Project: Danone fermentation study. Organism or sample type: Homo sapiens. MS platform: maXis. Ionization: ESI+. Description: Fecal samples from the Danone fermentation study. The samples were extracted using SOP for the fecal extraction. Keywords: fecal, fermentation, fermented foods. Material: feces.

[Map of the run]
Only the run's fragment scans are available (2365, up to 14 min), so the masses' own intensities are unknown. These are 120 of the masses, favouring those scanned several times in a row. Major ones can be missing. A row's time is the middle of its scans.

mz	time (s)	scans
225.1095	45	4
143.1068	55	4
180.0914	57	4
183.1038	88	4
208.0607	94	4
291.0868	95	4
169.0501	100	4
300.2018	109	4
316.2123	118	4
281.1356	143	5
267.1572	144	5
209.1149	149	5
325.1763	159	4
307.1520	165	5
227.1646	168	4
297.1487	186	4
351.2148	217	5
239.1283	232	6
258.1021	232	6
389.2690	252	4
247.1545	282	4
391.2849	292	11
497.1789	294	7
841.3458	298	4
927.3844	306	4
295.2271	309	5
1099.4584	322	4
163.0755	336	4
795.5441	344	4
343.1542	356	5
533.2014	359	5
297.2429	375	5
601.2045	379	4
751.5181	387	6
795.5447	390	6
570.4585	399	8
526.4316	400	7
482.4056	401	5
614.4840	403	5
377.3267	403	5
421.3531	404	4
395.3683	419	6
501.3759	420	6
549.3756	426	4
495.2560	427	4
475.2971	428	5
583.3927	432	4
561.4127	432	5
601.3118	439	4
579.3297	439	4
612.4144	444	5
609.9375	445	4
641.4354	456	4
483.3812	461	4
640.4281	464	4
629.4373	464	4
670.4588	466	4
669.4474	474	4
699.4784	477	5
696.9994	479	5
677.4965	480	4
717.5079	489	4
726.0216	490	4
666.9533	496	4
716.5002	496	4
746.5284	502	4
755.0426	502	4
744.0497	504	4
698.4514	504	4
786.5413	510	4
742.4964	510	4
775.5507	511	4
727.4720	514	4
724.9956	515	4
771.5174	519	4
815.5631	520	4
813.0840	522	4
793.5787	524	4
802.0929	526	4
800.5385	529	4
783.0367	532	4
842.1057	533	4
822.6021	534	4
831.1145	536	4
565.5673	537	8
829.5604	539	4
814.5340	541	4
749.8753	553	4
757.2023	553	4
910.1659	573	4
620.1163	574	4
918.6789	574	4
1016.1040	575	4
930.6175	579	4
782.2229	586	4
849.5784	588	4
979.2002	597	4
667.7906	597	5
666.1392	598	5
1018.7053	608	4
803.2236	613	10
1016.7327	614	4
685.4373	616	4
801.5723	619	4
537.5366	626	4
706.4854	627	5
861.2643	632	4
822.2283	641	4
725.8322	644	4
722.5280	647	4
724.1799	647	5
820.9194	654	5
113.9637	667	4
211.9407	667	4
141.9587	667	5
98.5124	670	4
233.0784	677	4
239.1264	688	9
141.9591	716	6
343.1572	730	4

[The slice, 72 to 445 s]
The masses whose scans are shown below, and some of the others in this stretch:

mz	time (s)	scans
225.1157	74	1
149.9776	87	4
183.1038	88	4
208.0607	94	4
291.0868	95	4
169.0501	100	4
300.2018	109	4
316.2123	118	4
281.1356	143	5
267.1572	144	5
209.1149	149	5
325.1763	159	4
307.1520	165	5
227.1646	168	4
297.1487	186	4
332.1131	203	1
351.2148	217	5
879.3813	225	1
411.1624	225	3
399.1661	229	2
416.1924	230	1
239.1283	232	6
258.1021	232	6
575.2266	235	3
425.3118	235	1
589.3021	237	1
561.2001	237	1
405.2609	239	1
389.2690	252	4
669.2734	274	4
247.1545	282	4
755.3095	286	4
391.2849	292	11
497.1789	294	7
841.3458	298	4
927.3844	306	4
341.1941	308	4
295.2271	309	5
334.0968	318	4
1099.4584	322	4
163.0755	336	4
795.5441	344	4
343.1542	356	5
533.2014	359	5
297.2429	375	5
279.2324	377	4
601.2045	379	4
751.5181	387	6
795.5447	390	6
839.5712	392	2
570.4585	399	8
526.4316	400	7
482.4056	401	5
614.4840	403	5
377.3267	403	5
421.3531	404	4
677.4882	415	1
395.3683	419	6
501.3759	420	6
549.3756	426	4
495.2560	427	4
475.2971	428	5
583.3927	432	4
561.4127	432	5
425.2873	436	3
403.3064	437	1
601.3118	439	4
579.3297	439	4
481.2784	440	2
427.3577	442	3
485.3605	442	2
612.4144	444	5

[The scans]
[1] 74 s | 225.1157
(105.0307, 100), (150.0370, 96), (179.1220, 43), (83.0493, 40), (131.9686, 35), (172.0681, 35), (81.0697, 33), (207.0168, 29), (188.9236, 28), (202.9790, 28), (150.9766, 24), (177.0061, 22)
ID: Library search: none. No formula scored well. Low-mass fragments fit 81.0697 C6H9+.

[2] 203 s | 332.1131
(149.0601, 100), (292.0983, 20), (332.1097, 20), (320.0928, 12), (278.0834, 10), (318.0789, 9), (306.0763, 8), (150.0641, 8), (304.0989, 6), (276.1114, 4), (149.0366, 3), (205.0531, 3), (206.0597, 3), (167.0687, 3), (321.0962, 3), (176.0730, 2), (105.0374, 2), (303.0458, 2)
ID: Best ion formula, uncertain: C17H18NO6+.
Annotated peaks: m/z 149.0601 C9H9O2+ (C8H9NO4 lost); m/z 332.1097 C17H18NO6+ (precursor)

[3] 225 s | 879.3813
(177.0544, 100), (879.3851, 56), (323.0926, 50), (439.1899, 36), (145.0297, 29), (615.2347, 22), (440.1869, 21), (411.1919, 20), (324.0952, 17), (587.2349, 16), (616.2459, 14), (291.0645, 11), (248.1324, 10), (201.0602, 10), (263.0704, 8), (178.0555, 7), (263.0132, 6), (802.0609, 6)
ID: Best ion formula, uncertain: C48H55N4O12+.
Annotated peaks: m/z 177.0544 C10H9O3+; m/z 201.0602 C5H13O8+; m/z 248.1324 C17H16N2+•; m/z 263.0704 C17H11O3+; m/z 411.1919 C23H27N2O5+; m/z 439.1899 C29H27O4+; m/z 587.2349 C28H35N4O10+; m/z 615.2347 C34H35N2O9+; m/z 616.2459 C37H34N3O6+; m/z 879.3851 C48H55N4O12+ (precursor)

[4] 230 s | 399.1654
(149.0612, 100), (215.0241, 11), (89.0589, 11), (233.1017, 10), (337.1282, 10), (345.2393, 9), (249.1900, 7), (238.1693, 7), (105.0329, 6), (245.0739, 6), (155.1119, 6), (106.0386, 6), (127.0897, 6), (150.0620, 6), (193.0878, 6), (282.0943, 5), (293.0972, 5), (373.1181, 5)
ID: Best ion formula, uncertain: C19H27O9+. A better scan would help confirm this.

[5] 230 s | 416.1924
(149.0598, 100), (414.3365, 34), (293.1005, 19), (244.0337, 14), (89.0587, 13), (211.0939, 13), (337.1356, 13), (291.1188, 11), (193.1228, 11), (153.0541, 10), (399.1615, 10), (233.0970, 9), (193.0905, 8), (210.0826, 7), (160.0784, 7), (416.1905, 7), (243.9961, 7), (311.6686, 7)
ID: Best ion formula, uncertain: C20H26N5O5+. A better scan would help confirm this.
Annotated peaks: m/z 149.0598 C9H9O2+; m/z 153.0541 C8H9O3+; m/z 193.1228 C12H17O2+; m/z 233.0970 C17H13O+ (C3H13N5O4 lost); m/z 293.1005 C13H15N3O5+•; m/z 416.1905 C20H26N5O5+ (precursor)

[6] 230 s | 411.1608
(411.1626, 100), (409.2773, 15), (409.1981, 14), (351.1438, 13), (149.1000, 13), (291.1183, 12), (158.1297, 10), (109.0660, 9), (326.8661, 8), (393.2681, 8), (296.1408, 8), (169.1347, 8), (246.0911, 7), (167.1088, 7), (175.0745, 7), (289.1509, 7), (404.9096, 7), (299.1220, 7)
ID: Best ion formula, uncertain: C18H28NaO9+. A better scan would help confirm this.

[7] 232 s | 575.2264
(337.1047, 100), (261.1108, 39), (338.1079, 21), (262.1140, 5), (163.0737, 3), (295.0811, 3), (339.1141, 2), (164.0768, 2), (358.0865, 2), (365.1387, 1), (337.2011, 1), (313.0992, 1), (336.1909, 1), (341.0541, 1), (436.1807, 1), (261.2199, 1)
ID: Best ion formula, uncertain: C31H36NaO9+.
Annotated peaks: m/z 261.1108 C13H18NaO4+; m/z 337.1047 C18H18NaO5+

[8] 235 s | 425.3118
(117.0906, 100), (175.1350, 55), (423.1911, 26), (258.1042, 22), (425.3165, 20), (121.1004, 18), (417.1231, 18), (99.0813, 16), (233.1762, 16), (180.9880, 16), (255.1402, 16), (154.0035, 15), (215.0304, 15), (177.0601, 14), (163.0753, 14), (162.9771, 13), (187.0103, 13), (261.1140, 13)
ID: Likely PPG (7), CC(O)COC(C)COC(C)COC(C)COC(C)COC(C)COC(C)CO (C21H44O8, [M+H]+). Some main peaks are unassigned, so the spectrum may be mixed.

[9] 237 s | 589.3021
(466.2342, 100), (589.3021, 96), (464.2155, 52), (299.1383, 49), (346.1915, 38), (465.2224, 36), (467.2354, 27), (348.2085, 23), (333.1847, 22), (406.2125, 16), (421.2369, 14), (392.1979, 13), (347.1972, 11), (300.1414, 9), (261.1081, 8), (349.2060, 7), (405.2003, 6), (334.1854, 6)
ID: Likely formula C33H40N4O6 ([M+H]+, ion C33H41N4O6+).
Ranked candidates for C33H40N4O6 [M+H]+: CC=C1C(=CC2=NC(=Cc3[nH]c(CC4NC(=O)C(CC)=C4C)c(C)c3CCC(=O)O)C(CCC(=O)O)=C2C)NC(=O)C1C (in silico) 0.13; not listed 0.87
Annotated peaks: m/z 261.1081 C10H17N2O6+; m/z 299.1383 C17H19N2O3+; m/z 333.1847 C23H25O2+; m/z 346.1915 C22H24N3O+; m/z 348.2085 C22H26N3O+; m/z 392.1979 C23H26N3O3+ (C10H15NO3 lost); m/z 406.2125 C24H28N3O3+ (C9H13NO3 lost); m/z 421.2369 C27H33O4+ (C6H8N4O2 lost); m/z 466.2342 C26H32N3O5+ (C7H9NO lost); m/z 589.3021 C33H41N4O6+ (precursor)

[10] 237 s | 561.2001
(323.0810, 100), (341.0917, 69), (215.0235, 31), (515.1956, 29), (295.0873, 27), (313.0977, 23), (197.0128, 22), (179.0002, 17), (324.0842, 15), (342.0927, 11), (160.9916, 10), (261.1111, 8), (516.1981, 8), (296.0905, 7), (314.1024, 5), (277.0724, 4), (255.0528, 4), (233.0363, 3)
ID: Best ion formula, uncertain: C29H29F4N2O5+. A better scan would help confirm this.
Annotated peaks: m/z 261.1111 C13H16F3O2+; m/z 515.1956 C28H27F4N2O3+ (CH2O2 lost)

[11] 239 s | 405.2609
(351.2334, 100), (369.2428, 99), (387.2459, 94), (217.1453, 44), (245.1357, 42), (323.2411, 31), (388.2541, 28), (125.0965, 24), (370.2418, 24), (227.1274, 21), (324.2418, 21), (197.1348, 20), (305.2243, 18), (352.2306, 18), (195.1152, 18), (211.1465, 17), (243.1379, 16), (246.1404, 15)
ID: Best ion formula, uncertain: C22H38NaO5+. Another ion of the same compound would help confirm this.

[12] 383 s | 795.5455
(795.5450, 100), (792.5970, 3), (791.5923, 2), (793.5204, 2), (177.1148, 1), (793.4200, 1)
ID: Best ion formula, uncertain: C39H80NaO14+. Another ion of the same compound would help confirm this.

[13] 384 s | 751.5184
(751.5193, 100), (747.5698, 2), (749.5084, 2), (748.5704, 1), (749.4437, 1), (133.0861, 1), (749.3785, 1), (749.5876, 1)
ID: Best ion formula, uncertain: C37H76NaO13+. Another ion of the same compound would help confirm this.

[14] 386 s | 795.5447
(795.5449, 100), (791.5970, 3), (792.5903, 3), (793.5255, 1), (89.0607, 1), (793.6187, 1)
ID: Best ion formula, uncertain: C39H80NaO14+. Another ion of the same compound would help confirm this.

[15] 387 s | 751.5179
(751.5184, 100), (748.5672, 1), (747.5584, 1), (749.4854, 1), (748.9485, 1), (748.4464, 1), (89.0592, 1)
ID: Best ion formula, uncertain: C37H76NaO13+. Another ion of the same compound would help confirm this.

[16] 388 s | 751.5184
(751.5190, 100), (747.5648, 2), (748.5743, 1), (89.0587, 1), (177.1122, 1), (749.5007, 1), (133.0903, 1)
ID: Best ion formula, uncertain: C37H76NaO13+. Another ion of the same compound would help confirm this.

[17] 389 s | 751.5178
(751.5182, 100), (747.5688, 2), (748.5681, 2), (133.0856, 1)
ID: Best ion formula, uncertain: C37H76NaO13+. Another ion of the same compound would help confirm this.

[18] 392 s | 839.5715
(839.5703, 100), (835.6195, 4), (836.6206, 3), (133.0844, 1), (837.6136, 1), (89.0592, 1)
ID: Best ion formula, uncertain: C41H84NaO15+. Another ion of the same compound would help confirm this.

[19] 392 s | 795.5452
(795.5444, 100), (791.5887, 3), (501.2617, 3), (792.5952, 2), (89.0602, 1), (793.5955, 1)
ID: Best ion formula, uncertain: C39H80NaO14+. Another ion of the same compound would help confirm this.

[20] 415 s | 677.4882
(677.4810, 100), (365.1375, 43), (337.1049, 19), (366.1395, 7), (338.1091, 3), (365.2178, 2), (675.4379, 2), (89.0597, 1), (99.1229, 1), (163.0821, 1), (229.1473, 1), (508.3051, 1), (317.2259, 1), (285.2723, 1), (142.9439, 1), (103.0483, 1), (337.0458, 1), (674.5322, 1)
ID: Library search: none. Formula candidates: C35H70N2O8P+ 0.35.

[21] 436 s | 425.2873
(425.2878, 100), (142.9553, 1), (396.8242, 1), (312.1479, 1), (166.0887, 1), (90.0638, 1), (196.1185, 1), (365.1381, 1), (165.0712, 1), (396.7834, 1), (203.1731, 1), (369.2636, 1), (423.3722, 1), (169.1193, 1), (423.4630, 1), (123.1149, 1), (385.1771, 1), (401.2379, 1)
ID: Best ion formula, uncertain: C22H42NaO6+. A better scan would help confirm this.

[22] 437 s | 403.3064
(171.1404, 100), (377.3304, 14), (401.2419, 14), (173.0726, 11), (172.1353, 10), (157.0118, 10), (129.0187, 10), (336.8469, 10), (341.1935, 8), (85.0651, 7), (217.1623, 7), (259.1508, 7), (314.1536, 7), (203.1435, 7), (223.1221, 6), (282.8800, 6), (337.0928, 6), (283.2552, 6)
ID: Best ion formula, uncertain: C22H43O6+. Some main peaks are unassigned, so the spectrum may be mixed.

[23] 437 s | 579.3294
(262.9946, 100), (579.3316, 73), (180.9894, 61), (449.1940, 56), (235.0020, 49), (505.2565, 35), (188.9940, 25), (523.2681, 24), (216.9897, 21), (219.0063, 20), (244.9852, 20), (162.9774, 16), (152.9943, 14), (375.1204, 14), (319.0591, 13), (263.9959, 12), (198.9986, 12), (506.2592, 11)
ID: Best ion formula, uncertain: C28H52O10P+.
Annotated peaks: m/z 152.9943 C3H6O5P+; m/z 180.9894 C4H6O6P+; m/z 188.9940 C6H6O5P+; m/z 216.9897 C7H6O6P+; m/z 219.0063 C7H8O6P+; m/z 244.9852 C8H6O7P+; m/z 262.9946 C8H8O8P+; m/z 449.1940 C20H34O9P+ (C8H18O lost); m/z 505.2565 C24H42O9P+ (C4H10O lost); m/z 523.2681 C24H44O10P+ (C4H8 lost); m/z 579.3316 C28H52O10P+ (precursor)

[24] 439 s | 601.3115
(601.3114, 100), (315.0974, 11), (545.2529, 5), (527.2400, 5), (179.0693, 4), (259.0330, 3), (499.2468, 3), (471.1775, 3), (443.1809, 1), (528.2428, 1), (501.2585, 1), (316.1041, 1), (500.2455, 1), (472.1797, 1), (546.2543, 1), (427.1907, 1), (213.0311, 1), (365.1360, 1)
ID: Likely formula C28H51O10P ([M+Na]+, ion C28H51NaO10P+).
Annotated peaks: m/z 315.0974 C12H21NaO6P+; m/z 443.1809 C19H33NaO8P+ (C9H18O2 lost); m/z 471.1775 C20H33NaO9P+ (C8H18O lost); m/z 499.2468 C25H40O8P+; m/z 501.2585 C23H43NaO8P+ (C5H8O2 lost); m/z 527.2400 C24H41NaO9P+ (C4H10O lost); m/z 601.3114 C28H51NaO10P+ (precursor)

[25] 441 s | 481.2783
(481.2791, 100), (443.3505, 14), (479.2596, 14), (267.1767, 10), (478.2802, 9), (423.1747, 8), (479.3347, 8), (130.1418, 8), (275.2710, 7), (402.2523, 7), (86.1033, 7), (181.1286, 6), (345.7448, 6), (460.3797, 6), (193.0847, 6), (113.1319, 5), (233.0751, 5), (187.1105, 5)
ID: Best ion formula, uncertain: C24H42NaO8+. Another ion of the same compound would help confirm this.

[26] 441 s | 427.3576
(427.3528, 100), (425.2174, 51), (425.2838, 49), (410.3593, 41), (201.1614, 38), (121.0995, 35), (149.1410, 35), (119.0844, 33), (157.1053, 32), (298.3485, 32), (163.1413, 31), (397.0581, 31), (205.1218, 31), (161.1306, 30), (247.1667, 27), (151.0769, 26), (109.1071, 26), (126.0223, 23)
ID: Best ion formula, uncertain: C29H47O2+.

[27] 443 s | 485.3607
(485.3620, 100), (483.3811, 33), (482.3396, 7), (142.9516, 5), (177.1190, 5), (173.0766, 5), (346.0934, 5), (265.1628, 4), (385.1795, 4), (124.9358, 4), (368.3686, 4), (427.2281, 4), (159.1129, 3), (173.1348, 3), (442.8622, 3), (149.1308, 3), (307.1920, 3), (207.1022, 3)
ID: Best ion formula, uncertain: C31H49O4+. A better scan would help confirm this.

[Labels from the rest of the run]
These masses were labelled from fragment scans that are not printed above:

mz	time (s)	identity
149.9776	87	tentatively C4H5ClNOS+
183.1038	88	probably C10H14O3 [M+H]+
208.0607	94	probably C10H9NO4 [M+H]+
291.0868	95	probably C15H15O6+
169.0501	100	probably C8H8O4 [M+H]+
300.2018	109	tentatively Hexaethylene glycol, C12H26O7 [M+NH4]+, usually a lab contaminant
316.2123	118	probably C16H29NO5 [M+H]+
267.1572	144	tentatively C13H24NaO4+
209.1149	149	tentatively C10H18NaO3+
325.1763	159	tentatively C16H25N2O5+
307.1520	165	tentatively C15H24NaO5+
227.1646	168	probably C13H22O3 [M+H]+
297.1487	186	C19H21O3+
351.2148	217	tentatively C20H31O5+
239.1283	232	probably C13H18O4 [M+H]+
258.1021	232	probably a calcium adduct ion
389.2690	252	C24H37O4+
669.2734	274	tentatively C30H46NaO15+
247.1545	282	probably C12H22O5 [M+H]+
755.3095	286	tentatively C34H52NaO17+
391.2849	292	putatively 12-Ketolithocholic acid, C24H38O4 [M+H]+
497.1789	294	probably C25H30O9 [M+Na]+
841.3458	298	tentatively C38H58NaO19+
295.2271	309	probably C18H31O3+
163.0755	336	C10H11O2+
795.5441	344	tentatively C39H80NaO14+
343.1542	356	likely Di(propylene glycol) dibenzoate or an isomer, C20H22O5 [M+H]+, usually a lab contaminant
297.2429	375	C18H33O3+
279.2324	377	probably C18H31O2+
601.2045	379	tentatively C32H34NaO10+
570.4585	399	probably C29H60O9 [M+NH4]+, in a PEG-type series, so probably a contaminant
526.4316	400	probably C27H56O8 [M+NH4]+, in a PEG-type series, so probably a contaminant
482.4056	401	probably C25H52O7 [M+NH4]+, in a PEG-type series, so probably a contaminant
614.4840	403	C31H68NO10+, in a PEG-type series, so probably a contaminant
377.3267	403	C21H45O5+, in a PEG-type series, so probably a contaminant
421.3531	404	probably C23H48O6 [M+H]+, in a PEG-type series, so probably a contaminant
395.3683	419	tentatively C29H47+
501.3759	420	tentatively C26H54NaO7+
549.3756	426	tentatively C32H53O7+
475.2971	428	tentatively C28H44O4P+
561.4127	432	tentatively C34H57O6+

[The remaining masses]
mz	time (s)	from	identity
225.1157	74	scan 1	unknown
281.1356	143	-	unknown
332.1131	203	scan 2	tentatively C17H18NO6+
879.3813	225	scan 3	tentatively C48H55N4O12+
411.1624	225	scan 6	tentatively C18H28NaO9+
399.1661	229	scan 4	tentatively C19H27O9+
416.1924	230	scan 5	tentatively C20H26N5O5+
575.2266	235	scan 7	tentatively C31H36NaO9+
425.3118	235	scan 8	likely PPG (7), C21H44O8 [M+H]+ (the spectrum may be mixed), usually a lab contaminant
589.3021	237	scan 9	probably C33H40N4O6 [M+H]+
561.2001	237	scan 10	tentatively C29H29F4N2O5+
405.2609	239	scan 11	tentatively C22H38NaO5+
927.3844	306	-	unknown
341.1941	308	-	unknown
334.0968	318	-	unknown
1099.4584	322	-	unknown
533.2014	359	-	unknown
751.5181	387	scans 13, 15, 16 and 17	tentatively C37H76NaO13+
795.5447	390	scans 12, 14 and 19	tentatively C39H80NaO14+
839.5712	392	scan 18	tentatively C41H84NaO15+
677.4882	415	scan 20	unknown
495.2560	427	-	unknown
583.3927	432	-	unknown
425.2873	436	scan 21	tentatively C22H42NaO6+
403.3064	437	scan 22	tentatively C22H43O6+ (the spectrum may be mixed)
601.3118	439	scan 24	probably C28H51O10P [M+Na]+
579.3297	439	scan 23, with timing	probably [M+H]+ of the molecule that gives 601.3118 (C28H51O10P)
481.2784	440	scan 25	tentatively C24H42NaO8+
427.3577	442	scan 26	tentatively C29H47O2+
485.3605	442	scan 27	tentatively C31H49O4+
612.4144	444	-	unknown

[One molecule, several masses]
- At 439 s, 2 masses probably come from one molecule, C28H51O10P: 601.3118 [M+Na]+ and 579.3297 [M+H]+.